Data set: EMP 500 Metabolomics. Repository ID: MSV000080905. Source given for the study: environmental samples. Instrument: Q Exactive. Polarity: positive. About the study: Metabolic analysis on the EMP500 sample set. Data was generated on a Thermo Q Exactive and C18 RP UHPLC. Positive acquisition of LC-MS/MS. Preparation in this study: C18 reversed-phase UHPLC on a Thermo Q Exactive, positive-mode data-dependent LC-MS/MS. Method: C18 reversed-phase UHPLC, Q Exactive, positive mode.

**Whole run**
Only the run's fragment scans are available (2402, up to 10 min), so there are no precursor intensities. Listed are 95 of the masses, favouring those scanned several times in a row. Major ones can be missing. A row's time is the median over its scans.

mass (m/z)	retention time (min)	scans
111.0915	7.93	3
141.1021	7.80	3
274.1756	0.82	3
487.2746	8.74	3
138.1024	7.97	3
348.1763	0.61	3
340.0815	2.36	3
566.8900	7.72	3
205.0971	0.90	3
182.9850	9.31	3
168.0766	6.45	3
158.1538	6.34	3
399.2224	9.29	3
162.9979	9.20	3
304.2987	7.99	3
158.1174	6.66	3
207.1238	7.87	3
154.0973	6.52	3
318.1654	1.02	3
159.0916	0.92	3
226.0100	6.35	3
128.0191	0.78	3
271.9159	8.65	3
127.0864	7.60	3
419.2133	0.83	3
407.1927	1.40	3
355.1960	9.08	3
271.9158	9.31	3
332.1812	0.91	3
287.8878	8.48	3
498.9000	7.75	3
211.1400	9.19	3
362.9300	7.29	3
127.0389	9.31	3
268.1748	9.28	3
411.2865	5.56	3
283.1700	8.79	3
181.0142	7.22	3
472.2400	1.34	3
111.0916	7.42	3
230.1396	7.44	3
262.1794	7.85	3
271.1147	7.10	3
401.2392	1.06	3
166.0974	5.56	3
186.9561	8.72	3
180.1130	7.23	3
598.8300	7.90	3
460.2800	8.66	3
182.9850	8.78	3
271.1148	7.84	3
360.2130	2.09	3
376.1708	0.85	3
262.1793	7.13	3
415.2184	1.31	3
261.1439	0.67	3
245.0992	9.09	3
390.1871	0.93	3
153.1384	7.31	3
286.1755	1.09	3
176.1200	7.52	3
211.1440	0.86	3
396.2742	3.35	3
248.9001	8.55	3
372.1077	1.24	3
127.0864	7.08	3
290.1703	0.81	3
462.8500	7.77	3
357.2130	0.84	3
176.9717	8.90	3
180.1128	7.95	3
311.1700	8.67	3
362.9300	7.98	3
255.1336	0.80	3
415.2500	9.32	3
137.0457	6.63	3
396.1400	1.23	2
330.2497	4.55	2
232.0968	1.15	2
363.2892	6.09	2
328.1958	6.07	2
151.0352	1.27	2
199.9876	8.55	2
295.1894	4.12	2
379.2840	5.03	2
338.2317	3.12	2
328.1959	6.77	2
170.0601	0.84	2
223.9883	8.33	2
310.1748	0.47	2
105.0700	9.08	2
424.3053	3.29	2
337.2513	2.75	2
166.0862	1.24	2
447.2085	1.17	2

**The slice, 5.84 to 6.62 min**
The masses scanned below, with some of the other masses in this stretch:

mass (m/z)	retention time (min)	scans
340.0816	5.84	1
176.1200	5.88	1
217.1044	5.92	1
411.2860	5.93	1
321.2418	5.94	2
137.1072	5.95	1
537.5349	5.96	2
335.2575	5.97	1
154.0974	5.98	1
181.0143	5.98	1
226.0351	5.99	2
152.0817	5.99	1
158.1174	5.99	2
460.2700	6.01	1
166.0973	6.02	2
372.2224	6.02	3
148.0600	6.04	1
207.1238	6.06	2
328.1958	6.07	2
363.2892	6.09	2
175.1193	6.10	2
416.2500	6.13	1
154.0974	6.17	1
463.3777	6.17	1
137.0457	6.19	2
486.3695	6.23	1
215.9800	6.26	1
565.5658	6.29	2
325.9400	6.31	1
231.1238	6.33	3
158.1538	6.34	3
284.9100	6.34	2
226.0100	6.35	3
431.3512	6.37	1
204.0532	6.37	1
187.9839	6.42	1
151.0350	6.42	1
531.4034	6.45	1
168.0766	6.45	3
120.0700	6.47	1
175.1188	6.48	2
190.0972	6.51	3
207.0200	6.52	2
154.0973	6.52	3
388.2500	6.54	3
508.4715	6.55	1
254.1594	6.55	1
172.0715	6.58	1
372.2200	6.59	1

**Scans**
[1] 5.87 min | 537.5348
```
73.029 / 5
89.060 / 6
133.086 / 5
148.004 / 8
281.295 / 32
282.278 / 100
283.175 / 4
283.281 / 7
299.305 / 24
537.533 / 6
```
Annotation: [M+H]+ of C34H68N2O2; a weak lead is N-[2-(hexadecanoylamino)ethyl]hexadecanamide, CCCCCCCCCCCCCCCC(=O)NCCNC(=O)CCCCCCCCCCCCCCC or something close to it. (p = 0.69).
Fragment ions: 73.029 C3H5O2+; 281.295 C18H37N2+; 282.278 C18H36NO+; 299.305 C18H39N2O+; 537.533 C34H69N2O2+ (precursor)

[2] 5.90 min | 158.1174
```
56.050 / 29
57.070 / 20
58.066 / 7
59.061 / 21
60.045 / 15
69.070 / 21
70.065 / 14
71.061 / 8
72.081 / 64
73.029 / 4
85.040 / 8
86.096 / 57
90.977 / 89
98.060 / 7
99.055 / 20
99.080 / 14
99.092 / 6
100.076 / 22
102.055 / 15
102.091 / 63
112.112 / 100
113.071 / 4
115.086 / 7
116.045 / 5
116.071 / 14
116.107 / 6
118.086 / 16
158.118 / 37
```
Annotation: Likely formula C8H15NO2 ([M+H]+, ion C8H16NO2+). (p = 0.87). Class: Carboxylic acids and derivatives.
Fragment ions: 56.050 C3H6N+; 57.070 C4H9+; 58.066 C3H8N+; 60.045 C2H6NO+ (C6H10O lost); 69.070 C5H9+ (C3H7NO2 lost); 70.065 C4H8N+ (C4H8O2 lost); 72.081 C4H10N+ (C4H6O2 lost); 73.029 C3H5O2+ (C5H11N lost); 86.096 C5H12N+ (C3H4O2 lost); 98.060 C5H8NO+ (C3H8O lost); 99.080 C6H11O+ (C2H5NO lost); 100.076 C5H10NO+ (C3H6O lost); 102.055 C4H8NO2+ (C4H8 lost); 102.091 C5H12NO+ (C3H4O lost); 112.112 C7H14N+ (CH2O2 lost); 116.071 C5H10NO2+ (C3H6 lost); 116.107 C6H14NO+ (C2H2O lost); 118.086 C5H12NO2+ (C3H4 lost); 158.118 C8H16NO2+ (precursor)

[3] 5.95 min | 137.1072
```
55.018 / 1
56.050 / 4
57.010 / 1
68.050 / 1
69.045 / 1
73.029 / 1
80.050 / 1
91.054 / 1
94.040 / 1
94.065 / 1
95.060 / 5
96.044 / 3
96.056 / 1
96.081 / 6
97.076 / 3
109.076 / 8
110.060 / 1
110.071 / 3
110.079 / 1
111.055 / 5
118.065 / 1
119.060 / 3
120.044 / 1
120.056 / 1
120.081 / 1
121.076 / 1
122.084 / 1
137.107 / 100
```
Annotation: Ion formula C8H13N2+; adduct and structure open. (p = 1.00).
Fragment ions: 56.050 C3H6N+ (C5H7N lost); 68.050 C4H6N+ (C4H7N lost); 69.045 C3H5N2+ (C5H8 lost); 80.050 C5H6N+ (C3H7N lost); 91.054 C7H7+ (CH6N2 lost); 94.065 C6H8N+ (C2H5N lost); 95.060 C5H7N2+ (C3H6 lost); 96.081 C6H10N+ (C2H3N lost); 97.076 C5H9N2+ (C3H4 lost); 109.076 C6H9N2+ (C2H4 lost); 120.081 C8H10N+ (NH3 lost); 121.076 C7H9N2+ (CH4 lost); 122.084 C7H10N2+•; 137.107 C8H13N2+ (precursor)

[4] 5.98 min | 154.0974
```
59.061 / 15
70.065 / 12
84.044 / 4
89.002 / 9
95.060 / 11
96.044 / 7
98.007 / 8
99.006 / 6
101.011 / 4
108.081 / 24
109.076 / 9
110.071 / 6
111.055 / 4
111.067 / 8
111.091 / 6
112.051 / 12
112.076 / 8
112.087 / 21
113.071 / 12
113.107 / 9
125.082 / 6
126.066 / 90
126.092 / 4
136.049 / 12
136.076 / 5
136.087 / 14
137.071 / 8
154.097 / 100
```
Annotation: Likely formula C7H11N3O ([M+H]+, ion C7H12N3O+). (p = 0.84).
Possible structures for C7H11N3O [M+H]+ (probability): N-Acetylhistamine, CC(=O)NCCc1c[nH]cn1 (0.23); none of these (0.77)
Fragment ions: 59.061 C2H7N2+ (C5H5NO lost); 70.065 C4H8N+ (C3H4N2O lost); 84.044 C4H6NO+ (C3H6N2 lost); 95.060 C5H7N2+ (C2H5NO lost); 96.044 C5H6NO+ (C2H6N2 lost); 109.076 C6H9N2+ (CH3NO lost); 110.071 C5H8N3+ (C2H4O lost); 111.055 C5H7N2O+ (C2H5N lost); 111.091 C6H11N2+ (HNCO lost); 112.051 C4H6N3O+ (C3H6 lost); 112.076 C6H10NO+ (CH2N2 lost); 112.087 C5H10N3+ (C2H2O lost); 113.071 C5H9N2O+ (C2H3N lost); 126.066 C5H8N3O+ (C2H4 lost); 136.087 C7H10N3+ (H2O lost); 137.071 C7H9N2O+ (NH3 lost); 154.097 C7H12N3O+ (precursor)

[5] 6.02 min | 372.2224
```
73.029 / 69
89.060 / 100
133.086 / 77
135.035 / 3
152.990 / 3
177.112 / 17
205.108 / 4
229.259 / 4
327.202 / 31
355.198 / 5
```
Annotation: Likely formula C15H30O9 ([M+NH4]+, ion C15H34NO9+). (p = 0.99). Class: Carboxylic acids and derivatives.
Possible structures for C15H30O9 [M+NH4]+ (probability): O=COCCOCCOCCOCCOCCOCCOCCO (in silico) (0.22); O=C(O)CCOCCOCCOCCOCCOCCOCCO (0.05); none of these (0.73)
Fragment ions: 73.029 C3H5O2+; 89.060 C4H9O2+; 133.086 C6H13O3+; 177.112 C8H17O4+; 327.202 C14H31O8+ (CH3NO lost); 355.198 C15H31O9+ (NH3 lost)

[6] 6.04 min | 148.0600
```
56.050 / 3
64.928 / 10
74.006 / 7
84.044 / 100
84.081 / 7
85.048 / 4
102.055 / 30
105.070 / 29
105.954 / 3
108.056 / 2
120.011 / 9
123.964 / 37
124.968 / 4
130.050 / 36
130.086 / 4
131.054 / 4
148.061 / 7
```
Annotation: Best structure, with high confidence: glutamic acid, NC(CCC(=O)O)C(=O)O (C5H9NO4, [M+H]+). (p = 0.94). Class: Carboxylic acids and derivatives.
Possible structures for C5H9NO4 [M+H]+ (probability): glutamic acid, NC(CCC(=O)O)C(=O)O (0.94); none of these (0.06)
Fragment ions: 84.044 C4H6NO+ (CH2O2 + H2O lost); 102.055 C4H8NO2+ (CH2O2 lost); 130.050 C5H8NO3+ (H2O lost); 148.061 C5H10NO4+ (precursor)

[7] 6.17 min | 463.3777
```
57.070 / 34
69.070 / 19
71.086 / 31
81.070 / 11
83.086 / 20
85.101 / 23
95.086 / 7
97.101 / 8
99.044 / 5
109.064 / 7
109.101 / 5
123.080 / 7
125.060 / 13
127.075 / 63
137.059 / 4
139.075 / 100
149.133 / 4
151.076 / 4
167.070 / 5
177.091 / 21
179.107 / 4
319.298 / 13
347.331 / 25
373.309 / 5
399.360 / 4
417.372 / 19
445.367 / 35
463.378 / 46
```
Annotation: Ion formula C29H51O4+; adduct and structure open. (p = 0.98).
Fragment ions: 57.070 C4H9+; 69.070 C5H9+; 71.086 C5H11+; 81.070 C6H9+; 83.086 C6H11+; 85.101 C6H13+; 95.086 C7H11+; 97.101 C7H13+; 99.044 C5H7O2+; 109.064 C7H9O+; 109.101 C8H13+; 123.080 C8H11O+; 125.060 C7H9O2+; 127.075 C7H11O2+; 139.075 C8H11O2+; 149.133 C11H17+; 151.076 C9H11O2+; 167.070 C9H11O3+; 177.091 C11H13O2+; 347.331 C24H43O+; 373.309 C25H41O2+ (C4H10O2 lost); 417.372 C28H49O2+ (CH2O2 lost); 445.367 C29H49O3+ (H2O lost); 463.378 C29H51O4+ (precursor)

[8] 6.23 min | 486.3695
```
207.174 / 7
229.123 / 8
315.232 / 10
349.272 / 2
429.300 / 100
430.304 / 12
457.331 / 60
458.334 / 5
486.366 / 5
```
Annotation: Ranked ion formulas (unconfirmed): C27H53NO4P+ 0.33. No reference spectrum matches.

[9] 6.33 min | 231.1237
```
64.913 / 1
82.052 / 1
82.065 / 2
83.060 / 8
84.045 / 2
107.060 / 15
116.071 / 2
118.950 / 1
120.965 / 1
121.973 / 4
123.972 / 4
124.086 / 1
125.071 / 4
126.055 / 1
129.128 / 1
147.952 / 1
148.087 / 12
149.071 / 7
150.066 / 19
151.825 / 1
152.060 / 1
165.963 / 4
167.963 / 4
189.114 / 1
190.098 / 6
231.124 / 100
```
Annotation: Ion formula C12H15N4O+; adduct and structure open. (p = 0.97).
Fragment ions: 82.065 C5H8N+; 83.060 C4H7N2+; 84.045 C4H6NO+; 107.060 C6H7N2+; 124.086 C6H10N3+; 125.071 C6H9N2O+; 148.087 C8H10N3+ (C4H5NO lost); 149.071 C8H9N2O+ (C4H6N2 lost); 150.066 C7H8N3O+ (C5H7N lost); 189.114 C10H13N4+ (C2H2O lost); 190.098 C10H12N3O+ (C2H3N lost); 231.124 C12H15N4O+ (precursor)

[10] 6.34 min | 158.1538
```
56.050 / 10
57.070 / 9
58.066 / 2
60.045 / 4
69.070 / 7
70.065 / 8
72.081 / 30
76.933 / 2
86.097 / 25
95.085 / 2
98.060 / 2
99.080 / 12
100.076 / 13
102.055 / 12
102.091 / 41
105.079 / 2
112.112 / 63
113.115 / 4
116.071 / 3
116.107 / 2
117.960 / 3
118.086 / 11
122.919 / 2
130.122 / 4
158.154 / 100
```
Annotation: Ion formula C9H20NO+; adduct and structure open. Possibly formed in the source. (p = 0.98).
Fragment ions: 56.050 C3H6N+; 57.070 C4H9+; 60.045 C2H6NO+ (C7H14 lost); 69.070 C5H9+ (C4H11NO lost); 70.065 C4H8N+ (C5H12O lost); 72.081 C4H10N+ (C5H10O lost); 86.097 C5H12N+ (C4H8O lost); 99.080 C6H11O+ (C3H9N lost); 100.076 C5H10NO+ (C4H10 lost); 102.091 C5H12NO+ (C4H8 lost); 112.112 C7H14N+ (C2H6O lost); 130.122 C7H16NO+ (C2H4 lost); 158.154 C9H20NO+ (precursor)

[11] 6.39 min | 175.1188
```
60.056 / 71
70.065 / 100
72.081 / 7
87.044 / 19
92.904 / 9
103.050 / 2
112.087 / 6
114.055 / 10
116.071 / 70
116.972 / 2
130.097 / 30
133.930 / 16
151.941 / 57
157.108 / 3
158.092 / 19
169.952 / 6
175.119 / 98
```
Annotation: [M+H]+ of C6H14N4O2. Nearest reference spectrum Arginine, N=C(N)NCCCC(N)C(=O)O; the fit is partial, so an isomer is as likely.
Fragment ions: 70.065 C4H8N+; 72.081 C4H10N+; 112.087 C5H10N3+ (CH5NO2 lost); 116.071 C5H10NO2+ (CH5N3 lost); 130.097 C5H12N3O+ (CH3NO lost); 157.108 C6H13N4O+ (H2O lost); 158.092 C6H12N3O2+ (NH3 lost); 175.119 C6H15N4O2+ (precursor)

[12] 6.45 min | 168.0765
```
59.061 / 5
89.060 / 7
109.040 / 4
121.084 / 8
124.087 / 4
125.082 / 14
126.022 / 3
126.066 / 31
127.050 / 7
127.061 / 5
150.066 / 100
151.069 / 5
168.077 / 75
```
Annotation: Likely formula C7H9N3O2 ([M+H]+, ion C7H10N3O2+). (p = 0.96).
Possible structures for C7H9N3O2 [M+H]+ (probability): N-(6-methoxypyrimidin-4-yl)acetamide, COc1cc(NC(C)=O)ncn1 (0.06); CC(=O)c1c(N)nc(C)[nH]c1=O (in silico) (0.04); N-(2-methyl-6-oxo-1H-pyrimidin-4-yl)acetamide, CC(=O)Nc1cc(=O)[nH]c(C)n1 (in silico) (0.03); none of these (0.87)
Fragment ions: 59.061 C2H7N2+; 126.066 C5H8N3O+ (C2H2O lost); 127.050 C5H7N2O2+ (C2H3N lost); 150.066 C7H8N3O+ (H2O lost); 168.077 C7H10N3O2+ (precursor)

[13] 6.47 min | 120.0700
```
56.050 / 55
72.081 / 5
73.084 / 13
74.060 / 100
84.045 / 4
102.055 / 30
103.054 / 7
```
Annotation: Low-mass fragments fit 72.081 C4H10N+. No formula scored well. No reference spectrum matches.

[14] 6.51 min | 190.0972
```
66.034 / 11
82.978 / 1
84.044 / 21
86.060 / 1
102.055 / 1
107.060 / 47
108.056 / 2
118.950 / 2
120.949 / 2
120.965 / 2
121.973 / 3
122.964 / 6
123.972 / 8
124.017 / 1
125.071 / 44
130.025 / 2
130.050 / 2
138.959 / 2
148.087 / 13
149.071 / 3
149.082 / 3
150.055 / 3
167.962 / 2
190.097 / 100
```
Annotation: Likely formula C10H11N3O ([M+H]+, ion C10H12N3O+). (p = 0.92).
Possible structures for C10H11N3O [M+H]+ (probability): Cc1cc(C)n2c(=O)cc(C)nc2n1 (in silico) (0.20); none of these (0.80)
Fragment ions: 66.034 C4H4N+; 84.044 C4H6NO+; 107.060 C6H7N2+ (C4H5NO lost); 108.056 C5H6N3+ (C5H6O lost); 125.071 C6H9N2O+ (C4H3N lost); 148.087 C8H10N3+ (C2H2O lost); 149.071 C8H9N2O+ (C2H3N lost); 190.097 C10H12N3O+ (precursor)

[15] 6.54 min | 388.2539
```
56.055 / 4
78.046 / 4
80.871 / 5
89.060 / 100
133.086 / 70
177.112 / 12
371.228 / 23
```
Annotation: Best structure, with high confidence: Octaethylene glycol, OCCOCCOCCOCCOCCOCCOCCOCCO (C16H34O9, [M+NH4]+). (p = 0.90).
Possible structures for C16H34O9 [M+NH4]+ (probability): Octaethylene glycol, OCCOCCOCCOCCOCCOCCOCCOCCO (0.90); none of these (0.10)
Fragment ions: 89.060 C4H9O2+; 133.086 C6H13O3+; 177.112 C8H17O4+; 371.228 C16H35O9+ (NH3 lost)

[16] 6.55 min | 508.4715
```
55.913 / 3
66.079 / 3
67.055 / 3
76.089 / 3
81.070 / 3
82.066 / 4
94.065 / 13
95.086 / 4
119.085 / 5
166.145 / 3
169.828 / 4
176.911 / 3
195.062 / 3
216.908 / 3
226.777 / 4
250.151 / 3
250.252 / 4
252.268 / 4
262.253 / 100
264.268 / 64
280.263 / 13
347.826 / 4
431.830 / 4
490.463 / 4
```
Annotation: Tentatively the lipid Cer 32:2;O2 (C32H61NO3, [M+H]+). (p = 0.55).
Fragment ions: 94.065 C6H8N+; 95.086 C7H11+; 119.085 C9H11+; 252.268 C17H34N+; 262.253 C18H32N+; 264.268 C18H34N+; 280.263 C18H34NO+

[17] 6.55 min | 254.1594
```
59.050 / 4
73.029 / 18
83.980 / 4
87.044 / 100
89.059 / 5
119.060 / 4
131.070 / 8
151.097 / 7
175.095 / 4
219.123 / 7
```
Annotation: Ion formula C10H24NO6+; adduct and structure open. (p = 1.00).
Fragment ions: 73.029 C3H5O2+; 87.044 C4H7O2+; 89.059 C4H9O2+; 131.070 C6H11O3+; 151.097 C6H15O4+; 219.123 C10H19O5+ (H2O + NH3 lost)

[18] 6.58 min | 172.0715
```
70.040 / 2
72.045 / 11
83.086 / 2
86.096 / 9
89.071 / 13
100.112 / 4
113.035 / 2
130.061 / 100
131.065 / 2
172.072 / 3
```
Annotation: Likely formula C6H9N3O3 ([M+H]+, ion C6H10N3O3+). (p = 0.90).
Possible structures for C6H9N3O3 [M+H]+ (probability): 1-[2-(nitromethylidene)imidazolidin-1-yl]ethanone, CC(=O)N1CCNC1=C[N+](=O)[O-] (0.11); none of these (0.89)
Fragment ions: 72.045 C3H6NO+; 89.071 C3H9N2O+ (C3HNO2 lost); 130.061 C4H8N3O2+ (C2H2O lost); 172.072 C6H10N3O3+ (precursor)

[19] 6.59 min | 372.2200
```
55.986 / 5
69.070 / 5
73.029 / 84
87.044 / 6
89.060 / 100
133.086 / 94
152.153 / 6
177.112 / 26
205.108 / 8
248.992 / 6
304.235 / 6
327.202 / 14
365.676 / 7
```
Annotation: Likely formula C15H30O9 ([M+NH4]+, ion C15H34NO9+). (p = 0.98).
Possible structures for C15H30O9 [M+NH4]+ (probability): O=COCCOCCOCCOCCOCCOCCOCCO (in silico) (0.22); O=C(O)CCOCCOCCOCCOCCOCCOCCO (0.05); none of these (0.73)
Fragment ions: 69.070 C5H9+; 73.029 C3H5O2+; 87.044 C4H7O2+; 89.060 C4H9O2+; 133.086 C6H13O3+; 177.112 C8H17O4+; 327.202 C14H31O8+ (CH3NO lost)

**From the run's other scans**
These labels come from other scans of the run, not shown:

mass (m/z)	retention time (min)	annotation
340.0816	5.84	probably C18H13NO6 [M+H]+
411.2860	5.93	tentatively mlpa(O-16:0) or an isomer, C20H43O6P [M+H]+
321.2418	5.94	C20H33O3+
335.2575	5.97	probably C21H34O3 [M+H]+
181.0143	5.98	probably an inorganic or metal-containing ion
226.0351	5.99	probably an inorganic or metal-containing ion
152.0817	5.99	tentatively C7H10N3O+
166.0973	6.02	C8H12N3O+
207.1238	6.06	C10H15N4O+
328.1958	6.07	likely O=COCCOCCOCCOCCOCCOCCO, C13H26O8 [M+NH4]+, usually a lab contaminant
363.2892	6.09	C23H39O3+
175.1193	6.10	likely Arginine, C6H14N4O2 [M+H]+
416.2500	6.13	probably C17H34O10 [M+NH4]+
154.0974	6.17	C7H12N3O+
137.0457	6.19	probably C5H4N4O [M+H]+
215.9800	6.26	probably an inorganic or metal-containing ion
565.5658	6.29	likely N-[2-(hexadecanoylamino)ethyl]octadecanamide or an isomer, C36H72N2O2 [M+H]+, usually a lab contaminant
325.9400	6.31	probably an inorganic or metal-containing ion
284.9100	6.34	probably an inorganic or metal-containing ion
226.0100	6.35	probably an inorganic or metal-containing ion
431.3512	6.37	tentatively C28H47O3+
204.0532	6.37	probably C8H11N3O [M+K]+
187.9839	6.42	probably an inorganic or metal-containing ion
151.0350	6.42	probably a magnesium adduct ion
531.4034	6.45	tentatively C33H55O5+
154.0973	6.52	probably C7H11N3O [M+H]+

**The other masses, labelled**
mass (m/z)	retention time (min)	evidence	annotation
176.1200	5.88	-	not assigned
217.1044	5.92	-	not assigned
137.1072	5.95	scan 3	C8H13N2+
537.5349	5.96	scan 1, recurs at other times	tentatively N-[2-(hexadecanoylamino)ethyl]hexadecanamide or an isomer, C34H68N2O2 [M+H]+, usually a lab contaminant (perhaps background, or a peak's tail)
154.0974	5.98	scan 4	probably C7H11N3O [M+H]+
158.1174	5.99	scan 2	probably C8H15NO2 [M+H]+
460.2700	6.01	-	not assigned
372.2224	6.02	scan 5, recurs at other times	probably C15H30O9 [M+NH4]+ (perhaps background, or a peak's tail)
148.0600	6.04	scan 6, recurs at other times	glutamic acid, C5H9NO4 [M+H]+ (perhaps background, or a peak's tail)
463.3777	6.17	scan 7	C29H51O4+
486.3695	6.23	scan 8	not assigned
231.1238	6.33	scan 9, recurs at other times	C12H15N4O+ (perhaps background, or a peak's tail)
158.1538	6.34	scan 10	C9H20NO+
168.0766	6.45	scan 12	probably C7H9N3O2 [M+H]+
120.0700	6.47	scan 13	not assigned
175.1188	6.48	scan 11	tentatively Arginine or an isomer, C6H14N4O2 [M+H]+
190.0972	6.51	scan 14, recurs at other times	probably C10H11N3O [M+H]+ (perhaps background, or a peak's tail)
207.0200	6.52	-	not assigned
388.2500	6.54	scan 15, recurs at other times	Octaethylene glycol, C16H34O9 [M+NH4]+, usually a lab contaminant (perhaps background, or a peak's tail)
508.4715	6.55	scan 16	tentatively Cer 32:2;O2, C32H61NO3 [M+H]+
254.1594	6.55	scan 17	C10H24NO6+
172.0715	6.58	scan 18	probably C6H9N3O3 [M+H]+
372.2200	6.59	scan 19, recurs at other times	probably C15H30O9 [M+NH4]+ (perhaps background, or a peak's tail)